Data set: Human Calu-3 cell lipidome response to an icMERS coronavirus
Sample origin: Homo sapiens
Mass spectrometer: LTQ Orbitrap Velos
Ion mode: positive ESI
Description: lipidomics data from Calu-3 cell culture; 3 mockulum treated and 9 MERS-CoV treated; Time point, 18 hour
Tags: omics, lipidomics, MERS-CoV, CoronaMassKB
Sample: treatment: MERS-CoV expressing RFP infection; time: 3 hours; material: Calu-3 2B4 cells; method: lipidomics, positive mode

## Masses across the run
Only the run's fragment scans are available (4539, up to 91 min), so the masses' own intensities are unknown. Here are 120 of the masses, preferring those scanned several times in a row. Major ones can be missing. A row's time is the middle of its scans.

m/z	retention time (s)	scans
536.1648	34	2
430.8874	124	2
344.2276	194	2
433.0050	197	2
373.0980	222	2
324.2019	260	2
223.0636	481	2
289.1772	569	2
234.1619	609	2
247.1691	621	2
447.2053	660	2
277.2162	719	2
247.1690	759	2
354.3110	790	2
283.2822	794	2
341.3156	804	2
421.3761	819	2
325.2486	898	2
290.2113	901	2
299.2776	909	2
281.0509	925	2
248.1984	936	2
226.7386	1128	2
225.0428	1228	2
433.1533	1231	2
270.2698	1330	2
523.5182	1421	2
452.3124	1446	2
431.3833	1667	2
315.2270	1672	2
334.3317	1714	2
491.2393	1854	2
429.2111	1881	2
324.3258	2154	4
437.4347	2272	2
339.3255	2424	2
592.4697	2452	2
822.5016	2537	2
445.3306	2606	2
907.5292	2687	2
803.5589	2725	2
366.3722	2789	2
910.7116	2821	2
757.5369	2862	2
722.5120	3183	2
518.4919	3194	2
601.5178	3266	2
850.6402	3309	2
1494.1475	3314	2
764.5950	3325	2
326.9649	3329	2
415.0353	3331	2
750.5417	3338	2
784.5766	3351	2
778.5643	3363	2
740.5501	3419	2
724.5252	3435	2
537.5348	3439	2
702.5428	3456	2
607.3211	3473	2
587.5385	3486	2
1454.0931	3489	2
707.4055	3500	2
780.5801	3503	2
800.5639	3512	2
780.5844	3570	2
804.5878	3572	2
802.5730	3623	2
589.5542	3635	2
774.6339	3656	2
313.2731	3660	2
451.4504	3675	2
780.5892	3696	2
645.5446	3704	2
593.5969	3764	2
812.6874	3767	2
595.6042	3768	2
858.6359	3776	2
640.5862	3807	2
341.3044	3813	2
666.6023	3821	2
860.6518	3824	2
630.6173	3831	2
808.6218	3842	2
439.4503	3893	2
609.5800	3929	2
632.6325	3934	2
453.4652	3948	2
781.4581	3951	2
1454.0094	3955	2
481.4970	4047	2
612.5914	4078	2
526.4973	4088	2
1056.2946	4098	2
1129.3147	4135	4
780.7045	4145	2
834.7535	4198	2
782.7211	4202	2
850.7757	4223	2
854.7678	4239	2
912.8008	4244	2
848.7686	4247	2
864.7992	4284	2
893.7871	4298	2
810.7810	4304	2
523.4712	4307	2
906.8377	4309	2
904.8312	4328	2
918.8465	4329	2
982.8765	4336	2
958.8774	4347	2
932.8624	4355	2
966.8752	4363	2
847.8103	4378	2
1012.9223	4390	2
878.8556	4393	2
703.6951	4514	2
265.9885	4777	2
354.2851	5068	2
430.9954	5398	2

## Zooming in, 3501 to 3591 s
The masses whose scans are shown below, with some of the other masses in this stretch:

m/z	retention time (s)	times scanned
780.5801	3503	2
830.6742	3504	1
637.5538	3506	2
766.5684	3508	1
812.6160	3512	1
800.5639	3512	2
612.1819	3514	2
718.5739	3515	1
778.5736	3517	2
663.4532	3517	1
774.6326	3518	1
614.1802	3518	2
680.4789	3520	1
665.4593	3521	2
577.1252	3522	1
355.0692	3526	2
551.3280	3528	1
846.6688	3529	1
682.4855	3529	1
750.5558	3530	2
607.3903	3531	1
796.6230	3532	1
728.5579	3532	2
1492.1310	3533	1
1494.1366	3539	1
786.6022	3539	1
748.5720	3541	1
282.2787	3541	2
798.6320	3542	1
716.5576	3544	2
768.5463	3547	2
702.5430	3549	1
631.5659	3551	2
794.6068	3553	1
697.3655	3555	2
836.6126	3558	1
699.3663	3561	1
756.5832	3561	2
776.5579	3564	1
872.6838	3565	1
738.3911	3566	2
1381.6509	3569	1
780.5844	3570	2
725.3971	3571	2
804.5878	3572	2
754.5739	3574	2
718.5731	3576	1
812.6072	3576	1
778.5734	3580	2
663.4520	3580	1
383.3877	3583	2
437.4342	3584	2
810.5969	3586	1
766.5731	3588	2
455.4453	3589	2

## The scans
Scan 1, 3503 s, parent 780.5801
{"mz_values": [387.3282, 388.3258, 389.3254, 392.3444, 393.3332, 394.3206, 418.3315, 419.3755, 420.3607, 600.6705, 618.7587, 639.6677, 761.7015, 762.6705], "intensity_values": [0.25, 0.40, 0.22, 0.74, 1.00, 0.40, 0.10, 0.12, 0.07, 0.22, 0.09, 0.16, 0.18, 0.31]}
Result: Ion formula probably C45H81NO7P+. The selected precursor is its M+2 isotope peak.

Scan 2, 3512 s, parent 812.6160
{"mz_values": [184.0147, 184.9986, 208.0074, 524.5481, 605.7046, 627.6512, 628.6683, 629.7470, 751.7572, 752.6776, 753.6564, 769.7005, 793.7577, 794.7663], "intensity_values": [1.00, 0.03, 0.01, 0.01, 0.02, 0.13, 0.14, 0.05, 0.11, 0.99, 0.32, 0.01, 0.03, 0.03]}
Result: Ion formula probably C46H87NO8P+. Some main peaks are unassigned, so the spectrum may be mixed.

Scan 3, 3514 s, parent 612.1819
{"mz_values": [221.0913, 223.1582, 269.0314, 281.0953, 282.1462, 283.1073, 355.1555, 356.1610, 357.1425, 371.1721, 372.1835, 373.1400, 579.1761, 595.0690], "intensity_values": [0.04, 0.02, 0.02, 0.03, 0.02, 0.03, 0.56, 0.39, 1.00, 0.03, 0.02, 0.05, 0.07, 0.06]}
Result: Reads as siloxane background ion. A better scan would help confirm this. (p = 0.93)

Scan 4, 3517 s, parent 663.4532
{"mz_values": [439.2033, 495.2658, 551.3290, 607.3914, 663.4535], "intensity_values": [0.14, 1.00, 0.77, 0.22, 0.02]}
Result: [M+H]+ of C42H63O4P; probably Tris(2,4-di-tert-butylphenyl)phosphate, CC(C)(C)c1ccc(OP(=O)(Oc2ccc(C(C)(C)C)cc2C(C)(C)C)Oc2ccc(C(C)(C)C)cc2C(C)(C)C)c(C(C)(C)C)c1 or a near isomer. (p = 0.75).
Fragment ions: 439.2033 C26H32O4P+; 495.2658 C30H40O4P+ loss of C12H24; 551.3290 C34H48O4P+ loss of C8H16; 607.3914 C38H56O4P+ loss of C4H8; 663.4535 C42H64O4P+ (precursor)
Ranked candidates for C42H63O4P [M+H]+: 0.40 Tris(2,4-di-tert-butylphenyl)phosphate, CC(C)(C)c1ccc(OP(=O)(Oc2ccc(C(C)(C)C)cc2C(C)(C)C)Oc2ccc(C(C)(C)C)cc2C(C)(C)C)c(C(C)(C)C)c1; 0.04 tris(3,5-ditert-butylphenyl) phosphate, CC(C)(C)c1cc(OP(=O)(Oc2cc(C(C)(C)C)cc(C(C)(C)C)c2)Oc2cc(C(C)(C)C)cc(C(C)(C)C)c2)cc(C(C)(C)C)c1; 0.56 other

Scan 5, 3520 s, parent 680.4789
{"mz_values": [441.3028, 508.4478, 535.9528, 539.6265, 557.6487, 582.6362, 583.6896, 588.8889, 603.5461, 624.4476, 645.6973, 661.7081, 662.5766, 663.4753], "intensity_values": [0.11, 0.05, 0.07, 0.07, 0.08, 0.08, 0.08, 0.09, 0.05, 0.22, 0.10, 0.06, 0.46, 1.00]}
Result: Ion formula probably C42H67NO4P+. This ion alone may not settle the call. (p = 0.86).
Fragment ions: 441.3028 C31H39NO+•; 663.4753 C42H66NO3P+•

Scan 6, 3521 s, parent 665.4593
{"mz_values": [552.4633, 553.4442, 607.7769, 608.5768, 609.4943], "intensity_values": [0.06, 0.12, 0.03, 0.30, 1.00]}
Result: Ion formula C42H64O4P+; adduct and structure open. The selected precursor is its M+2 isotope peak.

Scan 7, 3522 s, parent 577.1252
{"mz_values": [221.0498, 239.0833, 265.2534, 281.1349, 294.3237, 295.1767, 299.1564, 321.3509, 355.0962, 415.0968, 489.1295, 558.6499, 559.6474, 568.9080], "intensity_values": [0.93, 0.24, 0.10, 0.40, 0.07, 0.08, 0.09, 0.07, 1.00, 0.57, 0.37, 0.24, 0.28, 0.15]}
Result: Reads as siloxane background ion. A better scan would help confirm this. (p = 0.93)

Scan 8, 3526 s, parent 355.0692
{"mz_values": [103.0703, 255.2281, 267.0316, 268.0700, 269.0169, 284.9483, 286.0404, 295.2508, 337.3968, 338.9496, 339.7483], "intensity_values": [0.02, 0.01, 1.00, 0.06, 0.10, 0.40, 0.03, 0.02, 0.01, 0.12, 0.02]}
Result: Reads as inorganic or metal-containing ion. A better scan would help confirm this. (p = 0.78)

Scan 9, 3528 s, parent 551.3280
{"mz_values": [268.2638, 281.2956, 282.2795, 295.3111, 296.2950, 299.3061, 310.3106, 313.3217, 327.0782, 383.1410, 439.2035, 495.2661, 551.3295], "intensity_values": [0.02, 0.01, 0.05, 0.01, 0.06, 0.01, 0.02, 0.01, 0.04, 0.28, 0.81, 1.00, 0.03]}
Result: [M+H]+ of C34H47O4P; best candidate, uncertain: bis(2,4-ditert-butylphenyl) phenyl phosphate, CC(C)(C)c1ccc(OP(=O)(Oc2ccccc2)Oc2ccc(C(C)(C)C)cc2C(C)(C)C)c(C(C)(C)C)c1. (p = 0.55).
Fragment ions: 383.1410 C22H24O4P+ loss of C12H24; 439.2035 C26H32O4P+ loss of C8H16; 495.2661 C30H40O4P+ loss of C4H8; 551.3295 C34H48O4P+ (precursor)
Ranked candidates for C34H47O4P [M+H]+: 0.55 bis(2,4-ditert-butylphenyl) phenyl phosphate, CC(C)(C)c1ccc(OP(=O)(Oc2ccccc2)Oc2ccc(C(C)(C)C)cc2C(C)(C)C)c(C(C)(C)C)c1; 0.45 other

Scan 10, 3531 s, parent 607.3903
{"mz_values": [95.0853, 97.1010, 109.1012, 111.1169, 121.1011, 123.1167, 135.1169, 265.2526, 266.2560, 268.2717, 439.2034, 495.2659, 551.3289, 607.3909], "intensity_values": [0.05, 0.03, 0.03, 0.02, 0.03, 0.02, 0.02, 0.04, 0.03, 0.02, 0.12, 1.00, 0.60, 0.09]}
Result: Likely formula C38H55O4P ([M+H]+, ion C38H56O4P+). (p = 0.80).
Fragment ions: 95.0853 C7H11+; 439.2034 C26H32O4P+ loss of C12H24; 495.2659 C30H40O4P+ loss of C8H16; 551.3289 C34H48O4P+ loss of C4H8; 607.3909 C38H56O4P+ (precursor)
Ranked candidates for C38H55O4P [M+H]+: 0.15 CC(C)(C)c1ccc(OP(=O)(Oc2ccc(C(C)(C)C)cc2C(C)(C)C)Oc2ccc(C(C)(C)C)cc2C(C)(C)C)cc1 (in silico); 0.06 (2-tert-butylphenyl) bis(2,4-ditert-butylphenyl) phosphate, CC(C)(C)c1ccc(OP(=O)(Oc2ccccc2C(C)(C)C)Oc2ccc(C(C)(C)C)cc2C(C)(C)C)c(C(C)(C)C)c1; 0.79 other

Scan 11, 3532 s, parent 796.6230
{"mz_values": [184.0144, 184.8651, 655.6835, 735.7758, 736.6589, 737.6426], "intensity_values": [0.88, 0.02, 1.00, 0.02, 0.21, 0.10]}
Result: Ion formula probably C46H87NO7P+. A better scan would help confirm this. Some main peaks are unassigned, so the spectrum may be mixed.

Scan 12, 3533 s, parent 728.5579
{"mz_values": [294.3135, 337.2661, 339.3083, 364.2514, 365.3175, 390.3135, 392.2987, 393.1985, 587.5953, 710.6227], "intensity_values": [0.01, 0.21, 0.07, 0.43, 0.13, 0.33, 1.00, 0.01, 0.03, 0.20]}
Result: Ion formula probably C41H79NO7P+.

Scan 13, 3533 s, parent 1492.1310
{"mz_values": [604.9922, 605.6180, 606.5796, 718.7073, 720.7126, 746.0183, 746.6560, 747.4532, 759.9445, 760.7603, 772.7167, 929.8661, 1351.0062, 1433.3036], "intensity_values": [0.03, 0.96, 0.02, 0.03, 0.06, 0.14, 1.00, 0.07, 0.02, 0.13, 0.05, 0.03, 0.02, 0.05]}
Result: Ion formula probably C82H161N2O16P2+. This ion alone may not settle the call. Some main peaks are unassigned, so the spectrum may be mixed.

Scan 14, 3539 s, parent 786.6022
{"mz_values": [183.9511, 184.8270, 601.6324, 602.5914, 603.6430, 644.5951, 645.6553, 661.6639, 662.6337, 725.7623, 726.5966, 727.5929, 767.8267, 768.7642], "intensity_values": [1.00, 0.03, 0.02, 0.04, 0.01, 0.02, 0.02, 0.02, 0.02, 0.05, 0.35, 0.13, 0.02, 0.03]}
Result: Ion formula probably C44H85NO8P+. A better scan would help confirm this. Some main peaks are unassigned, so the spectrum may be mixed.

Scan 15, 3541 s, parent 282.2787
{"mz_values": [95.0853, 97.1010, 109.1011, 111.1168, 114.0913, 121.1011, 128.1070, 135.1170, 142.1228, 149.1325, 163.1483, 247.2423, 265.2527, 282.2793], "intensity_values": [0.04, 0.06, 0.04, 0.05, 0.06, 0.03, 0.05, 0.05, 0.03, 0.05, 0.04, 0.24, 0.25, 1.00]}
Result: Tentatively the lipid FA 18:1 amide (C18H35NO, [M+H]+). (p = 0.57).
Fragment ions: 95.0853 C7H11+ loss of C11H25NO; 97.1010 C7H13+ loss of C11H23NO; 109.1011 C8H13+ loss of C10H23NO; 111.1168 C8H15+ loss of C10H21NO; 114.0913 C6H12NO+ loss of C12H24; 121.1011 C9H13+; 128.1070 C7H14NO+ loss of C11H22; 135.1170 C10H15+; 142.1228 C8H16NO+ loss of C10H20; 149.1325 C11H17+; 247.2423 C18H31+ loss of H2O + NH3; 265.2527 C18H33O+ loss of NH3; 282.2793 C18H36NO+ (precursor)

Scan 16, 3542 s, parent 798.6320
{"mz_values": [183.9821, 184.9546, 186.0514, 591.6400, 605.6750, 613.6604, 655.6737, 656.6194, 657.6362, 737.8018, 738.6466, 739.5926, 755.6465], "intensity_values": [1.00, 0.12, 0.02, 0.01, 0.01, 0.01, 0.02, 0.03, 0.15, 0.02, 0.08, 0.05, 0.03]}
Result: Ion formula probably C46H89NO7P+. A better scan would help confirm this. Some main peaks are unassigned, so the spectrum may be mixed.

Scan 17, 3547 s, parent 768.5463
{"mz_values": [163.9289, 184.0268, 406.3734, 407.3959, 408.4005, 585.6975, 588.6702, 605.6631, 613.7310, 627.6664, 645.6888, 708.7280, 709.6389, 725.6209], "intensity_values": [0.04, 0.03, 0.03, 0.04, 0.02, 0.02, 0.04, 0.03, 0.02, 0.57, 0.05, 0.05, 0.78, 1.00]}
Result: Ion formula probably C41H80NNaO8P+. A better scan would help confirm this. Some main peaks are unassigned, so the spectrum may be mixed.

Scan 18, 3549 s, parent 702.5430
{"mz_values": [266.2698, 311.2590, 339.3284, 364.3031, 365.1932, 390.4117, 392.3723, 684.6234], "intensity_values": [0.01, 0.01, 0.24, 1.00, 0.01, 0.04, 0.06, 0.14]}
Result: Ion formula C39H77NO7P+; adduct and structure open. A better scan would help confirm this.

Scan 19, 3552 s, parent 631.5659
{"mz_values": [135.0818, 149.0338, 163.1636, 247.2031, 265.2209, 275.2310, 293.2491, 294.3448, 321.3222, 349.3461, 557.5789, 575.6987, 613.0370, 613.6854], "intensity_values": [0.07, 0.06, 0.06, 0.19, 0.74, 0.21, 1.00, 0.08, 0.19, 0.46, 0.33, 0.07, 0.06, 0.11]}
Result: Ion formula probably C41H75O4+.

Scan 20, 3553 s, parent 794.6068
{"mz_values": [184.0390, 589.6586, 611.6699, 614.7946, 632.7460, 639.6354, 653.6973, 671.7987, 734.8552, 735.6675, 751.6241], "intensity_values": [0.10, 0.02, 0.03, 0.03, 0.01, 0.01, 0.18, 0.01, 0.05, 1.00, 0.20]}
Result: Ion formula probably C46H85NO7P+. A better scan would help confirm this. Some main peaks are unassigned, so the spectrum may be mixed.

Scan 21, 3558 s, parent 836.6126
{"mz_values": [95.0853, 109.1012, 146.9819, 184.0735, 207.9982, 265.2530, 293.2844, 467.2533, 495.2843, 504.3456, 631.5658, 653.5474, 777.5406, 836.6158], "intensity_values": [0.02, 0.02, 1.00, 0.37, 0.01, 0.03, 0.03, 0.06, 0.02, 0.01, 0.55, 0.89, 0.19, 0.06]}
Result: Likely formula C46H88NO8P ([M+Na]+, ion C46H88NNaO8P+). A better scan would help confirm this. (p = 0.75).
Fragment ions: 146.9819 C2H5NaO4P+; 467.2533 C23H41NaO6P+; 777.5406 C43H79NaO8P+ loss of C3H9N; 836.6158 C46H88NNaO8P+ (precursor)

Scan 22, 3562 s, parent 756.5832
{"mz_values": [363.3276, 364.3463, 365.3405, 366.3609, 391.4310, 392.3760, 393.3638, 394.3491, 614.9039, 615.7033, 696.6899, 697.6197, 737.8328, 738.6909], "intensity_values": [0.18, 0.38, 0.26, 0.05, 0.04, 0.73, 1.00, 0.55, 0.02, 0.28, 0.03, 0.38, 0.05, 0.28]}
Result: Ion formula probably C43H81NO7P+. The selected precursor is its M+2 isotope peak.

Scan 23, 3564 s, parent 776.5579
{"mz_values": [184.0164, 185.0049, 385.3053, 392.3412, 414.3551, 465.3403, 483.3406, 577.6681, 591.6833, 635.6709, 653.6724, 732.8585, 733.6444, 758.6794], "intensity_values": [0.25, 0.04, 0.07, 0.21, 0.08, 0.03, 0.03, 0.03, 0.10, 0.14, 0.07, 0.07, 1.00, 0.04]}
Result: Ion formula probably C45H79NO7P+. A better scan would help confirm this. Some main peaks are unassigned, so the spectrum may be mixed.

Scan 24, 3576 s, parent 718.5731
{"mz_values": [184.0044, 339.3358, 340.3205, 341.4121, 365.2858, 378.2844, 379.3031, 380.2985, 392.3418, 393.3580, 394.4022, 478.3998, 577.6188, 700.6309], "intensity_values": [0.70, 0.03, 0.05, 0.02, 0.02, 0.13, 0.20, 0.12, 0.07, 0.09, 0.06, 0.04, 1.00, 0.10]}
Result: Ion formula C40H81NO7P+; adduct and structure open. A better scan would help confirm this.

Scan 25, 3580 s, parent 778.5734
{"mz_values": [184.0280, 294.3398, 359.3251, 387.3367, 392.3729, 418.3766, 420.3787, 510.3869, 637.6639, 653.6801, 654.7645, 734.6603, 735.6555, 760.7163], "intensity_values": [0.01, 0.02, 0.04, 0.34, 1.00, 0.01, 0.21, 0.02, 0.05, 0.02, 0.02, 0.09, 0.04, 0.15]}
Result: Ion formula probably C45H81NO7P+. Some main peaks are unassigned, so the spectrum may be mixed.

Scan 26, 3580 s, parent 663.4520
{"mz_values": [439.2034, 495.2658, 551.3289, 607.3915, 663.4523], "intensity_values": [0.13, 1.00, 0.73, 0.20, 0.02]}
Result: [M+H]+ of C42H63O4P; probably Tris(2,4-di-tert-butylphenyl)phosphate, CC(C)(C)c1ccc(OP(=O)(Oc2ccc(C(C)(C)C)cc2C(C)(C)C)Oc2ccc(C(C)(C)C)cc2C(C)(C)C)c(C(C)(C)C)c1 or a near isomer. (p = 0.75).
Fragment ions: 439.2034 C26H32O4P+; 495.2658 C30H40O4P+ loss of C12H24; 551.3289 C34H48O4P+ loss of C8H16; 607.3915 C38H56O4P+ loss of C4H8; 663.4523 C42H64O4P+ (precursor)
Ranked candidates for C42H63O4P [M+H]+: 0.40 Tris(2,4-di-tert-butylphenyl)phosphate, CC(C)(C)c1ccc(OP(=O)(Oc2ccc(C(C)(C)C)cc2C(C)(C)C)Oc2ccc(C(C)(C)C)cc2C(C)(C)C)c(C(C)(C)C)c1; 0.04 tris(3,5-ditert-butylphenyl) phosphate, CC(C)(C)c1cc(OP(=O)(Oc2cc(C(C)(C)C)cc(C(C)(C)C)c2)Oc2cc(C(C)(C)C)cc(C(C)(C)C)c2)cc(C(C)(C)C)c1; 0.56 other

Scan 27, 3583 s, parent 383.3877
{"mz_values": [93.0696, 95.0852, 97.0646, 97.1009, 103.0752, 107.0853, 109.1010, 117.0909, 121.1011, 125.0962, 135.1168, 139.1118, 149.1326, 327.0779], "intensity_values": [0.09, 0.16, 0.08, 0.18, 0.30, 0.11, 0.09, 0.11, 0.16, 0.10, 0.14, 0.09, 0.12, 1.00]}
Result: Likely formula C25H50O2 ([M+H]+, ion C25H51O2+). (p = 0.87).
Fragment ions: 93.0696 C7H9+; 95.0852 C7H11+; 97.0646 C6H9O+; 97.1009 C7H13+; 103.0752 C5H11O2+; 107.0853 C8H11+; 109.1010 C8H13+; 117.0909 C6H13O2+; 121.1011 C9H13+; 125.0962 C8H13O+; 135.1168 C10H15+; 139.1118 C9H15O+; 149.1326 C11H17+
Ranked candidates for C25H50O2 [M+H]+: 0.38 Methyl tetracosanoate, CCCCCCCCCCCCCCCCCCCCCCCC(=O)OC; 0.62 other

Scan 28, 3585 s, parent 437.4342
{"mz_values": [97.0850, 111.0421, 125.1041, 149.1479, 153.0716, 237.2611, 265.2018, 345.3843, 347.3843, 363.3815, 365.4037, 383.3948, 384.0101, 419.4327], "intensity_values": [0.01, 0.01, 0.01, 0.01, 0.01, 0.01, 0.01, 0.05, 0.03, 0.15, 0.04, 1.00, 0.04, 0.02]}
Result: Ion formula probably C29H57O2+. This ion alone may not settle the call. Some main peaks are unassigned, so the spectrum may be mixed.

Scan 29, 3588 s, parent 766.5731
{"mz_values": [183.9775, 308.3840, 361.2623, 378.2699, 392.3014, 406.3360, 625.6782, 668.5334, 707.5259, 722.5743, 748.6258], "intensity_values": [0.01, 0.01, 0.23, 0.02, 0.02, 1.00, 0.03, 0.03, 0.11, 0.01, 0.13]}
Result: Ion formula C44H81NO7P+; adduct and structure open. (p = 0.97). Class: Glycerophospholipids. A better scan would help confirm this.
Fragment ions: 361.2623 C22H35NO3+•; 707.5259 C41H74NO6P+•

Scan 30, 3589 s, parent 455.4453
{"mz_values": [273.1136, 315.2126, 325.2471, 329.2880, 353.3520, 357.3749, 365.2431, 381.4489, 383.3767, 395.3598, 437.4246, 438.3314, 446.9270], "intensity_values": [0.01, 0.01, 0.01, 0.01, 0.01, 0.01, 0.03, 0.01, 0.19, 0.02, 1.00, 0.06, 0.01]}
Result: Ion formula probably C29H59O3+. A better scan would help confirm this. Some main peaks are unassigned, so the spectrum may be mixed.

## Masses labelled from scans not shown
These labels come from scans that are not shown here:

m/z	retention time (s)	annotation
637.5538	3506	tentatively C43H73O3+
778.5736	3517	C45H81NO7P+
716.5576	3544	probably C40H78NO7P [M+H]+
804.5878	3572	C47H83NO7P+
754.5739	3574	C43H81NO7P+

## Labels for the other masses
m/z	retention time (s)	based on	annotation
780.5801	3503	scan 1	perhaps an isotope peak of C45H81NO7P+
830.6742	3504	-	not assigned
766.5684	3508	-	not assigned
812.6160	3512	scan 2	tentatively C46H87NO8P+ (the spectrum may be mixed)
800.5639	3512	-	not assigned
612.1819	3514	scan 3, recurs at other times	probably a siloxane background ion (perhaps background, or a peak's tail)
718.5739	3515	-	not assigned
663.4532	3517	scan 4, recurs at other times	likely Tris(2,4-di-tert-butylphenyl)phosphate or an isomer, C42H63O4P [M+H]+, usually a lab contaminant (perhaps background, or a peak's tail)
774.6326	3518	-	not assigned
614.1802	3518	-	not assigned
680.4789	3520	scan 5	tentatively C42H67NO4P+
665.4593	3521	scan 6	perhaps an isotope peak of C42H64O4P+
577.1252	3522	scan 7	probably a siloxane background ion
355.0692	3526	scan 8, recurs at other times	probably an inorganic or metal-containing ion (perhaps background, or a peak's tail)
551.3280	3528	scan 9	tentatively bis(2,4-ditert-butylphenyl) phenyl phosphate, C34H47O4P [M+H]+, usually a lab contaminant
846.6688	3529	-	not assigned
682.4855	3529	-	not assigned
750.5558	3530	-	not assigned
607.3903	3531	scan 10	probably C38H55O4P [M+H]+
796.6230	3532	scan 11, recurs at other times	tentatively C46H87NO7P+ (the spectrum may be mixed) (perhaps background, or a peak's tail)
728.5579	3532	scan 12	tentatively C41H79NO7P+
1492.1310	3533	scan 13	tentatively C82H161N2O16P2+ (the spectrum may be mixed)
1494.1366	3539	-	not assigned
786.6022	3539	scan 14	tentatively C44H85NO8P+ (the spectrum may be mixed)
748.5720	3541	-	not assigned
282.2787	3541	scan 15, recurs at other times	tentatively FA 18:1 amide, C18H35NO [M+H]+, usually a lab contaminant (perhaps background, or a peak's tail)
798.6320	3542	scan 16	tentatively C46H89NO7P+ (the spectrum may be mixed)
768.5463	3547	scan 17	tentatively C41H80NNaO8P+ (the spectrum may be mixed)
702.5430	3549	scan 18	probably C39H77NO7P+
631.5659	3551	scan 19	tentatively C41H75O4+
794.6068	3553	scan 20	tentatively C46H85NO7P+ (the spectrum may be mixed)
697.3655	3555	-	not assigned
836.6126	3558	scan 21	probably C46H88NO8P [M+Na]+
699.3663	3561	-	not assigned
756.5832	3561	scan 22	perhaps an isotope peak of C43H81NO7P+
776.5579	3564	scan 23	tentatively C45H79NO7P+ (the spectrum may be mixed)
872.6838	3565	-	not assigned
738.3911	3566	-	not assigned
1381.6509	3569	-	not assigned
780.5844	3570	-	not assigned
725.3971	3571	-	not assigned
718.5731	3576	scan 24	probably C40H81NO7P+
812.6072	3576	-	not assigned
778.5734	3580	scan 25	tentatively C45H81NO7P+ (the spectrum may be mixed)
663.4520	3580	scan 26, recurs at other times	likely Tris(2,4-di-tert-butylphenyl)phosphate or an isomer, C42H63O4P [M+H]+, usually a lab contaminant (perhaps background, or a peak's tail)
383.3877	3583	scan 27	probably C25H50O2 [M+H]+
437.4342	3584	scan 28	tentatively C29H57O2+ (the spectrum may be mixed)
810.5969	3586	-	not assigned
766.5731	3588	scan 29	probably C44H81NO7P+
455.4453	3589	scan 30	tentatively C29H59O3+ (the spectrum may be mixed)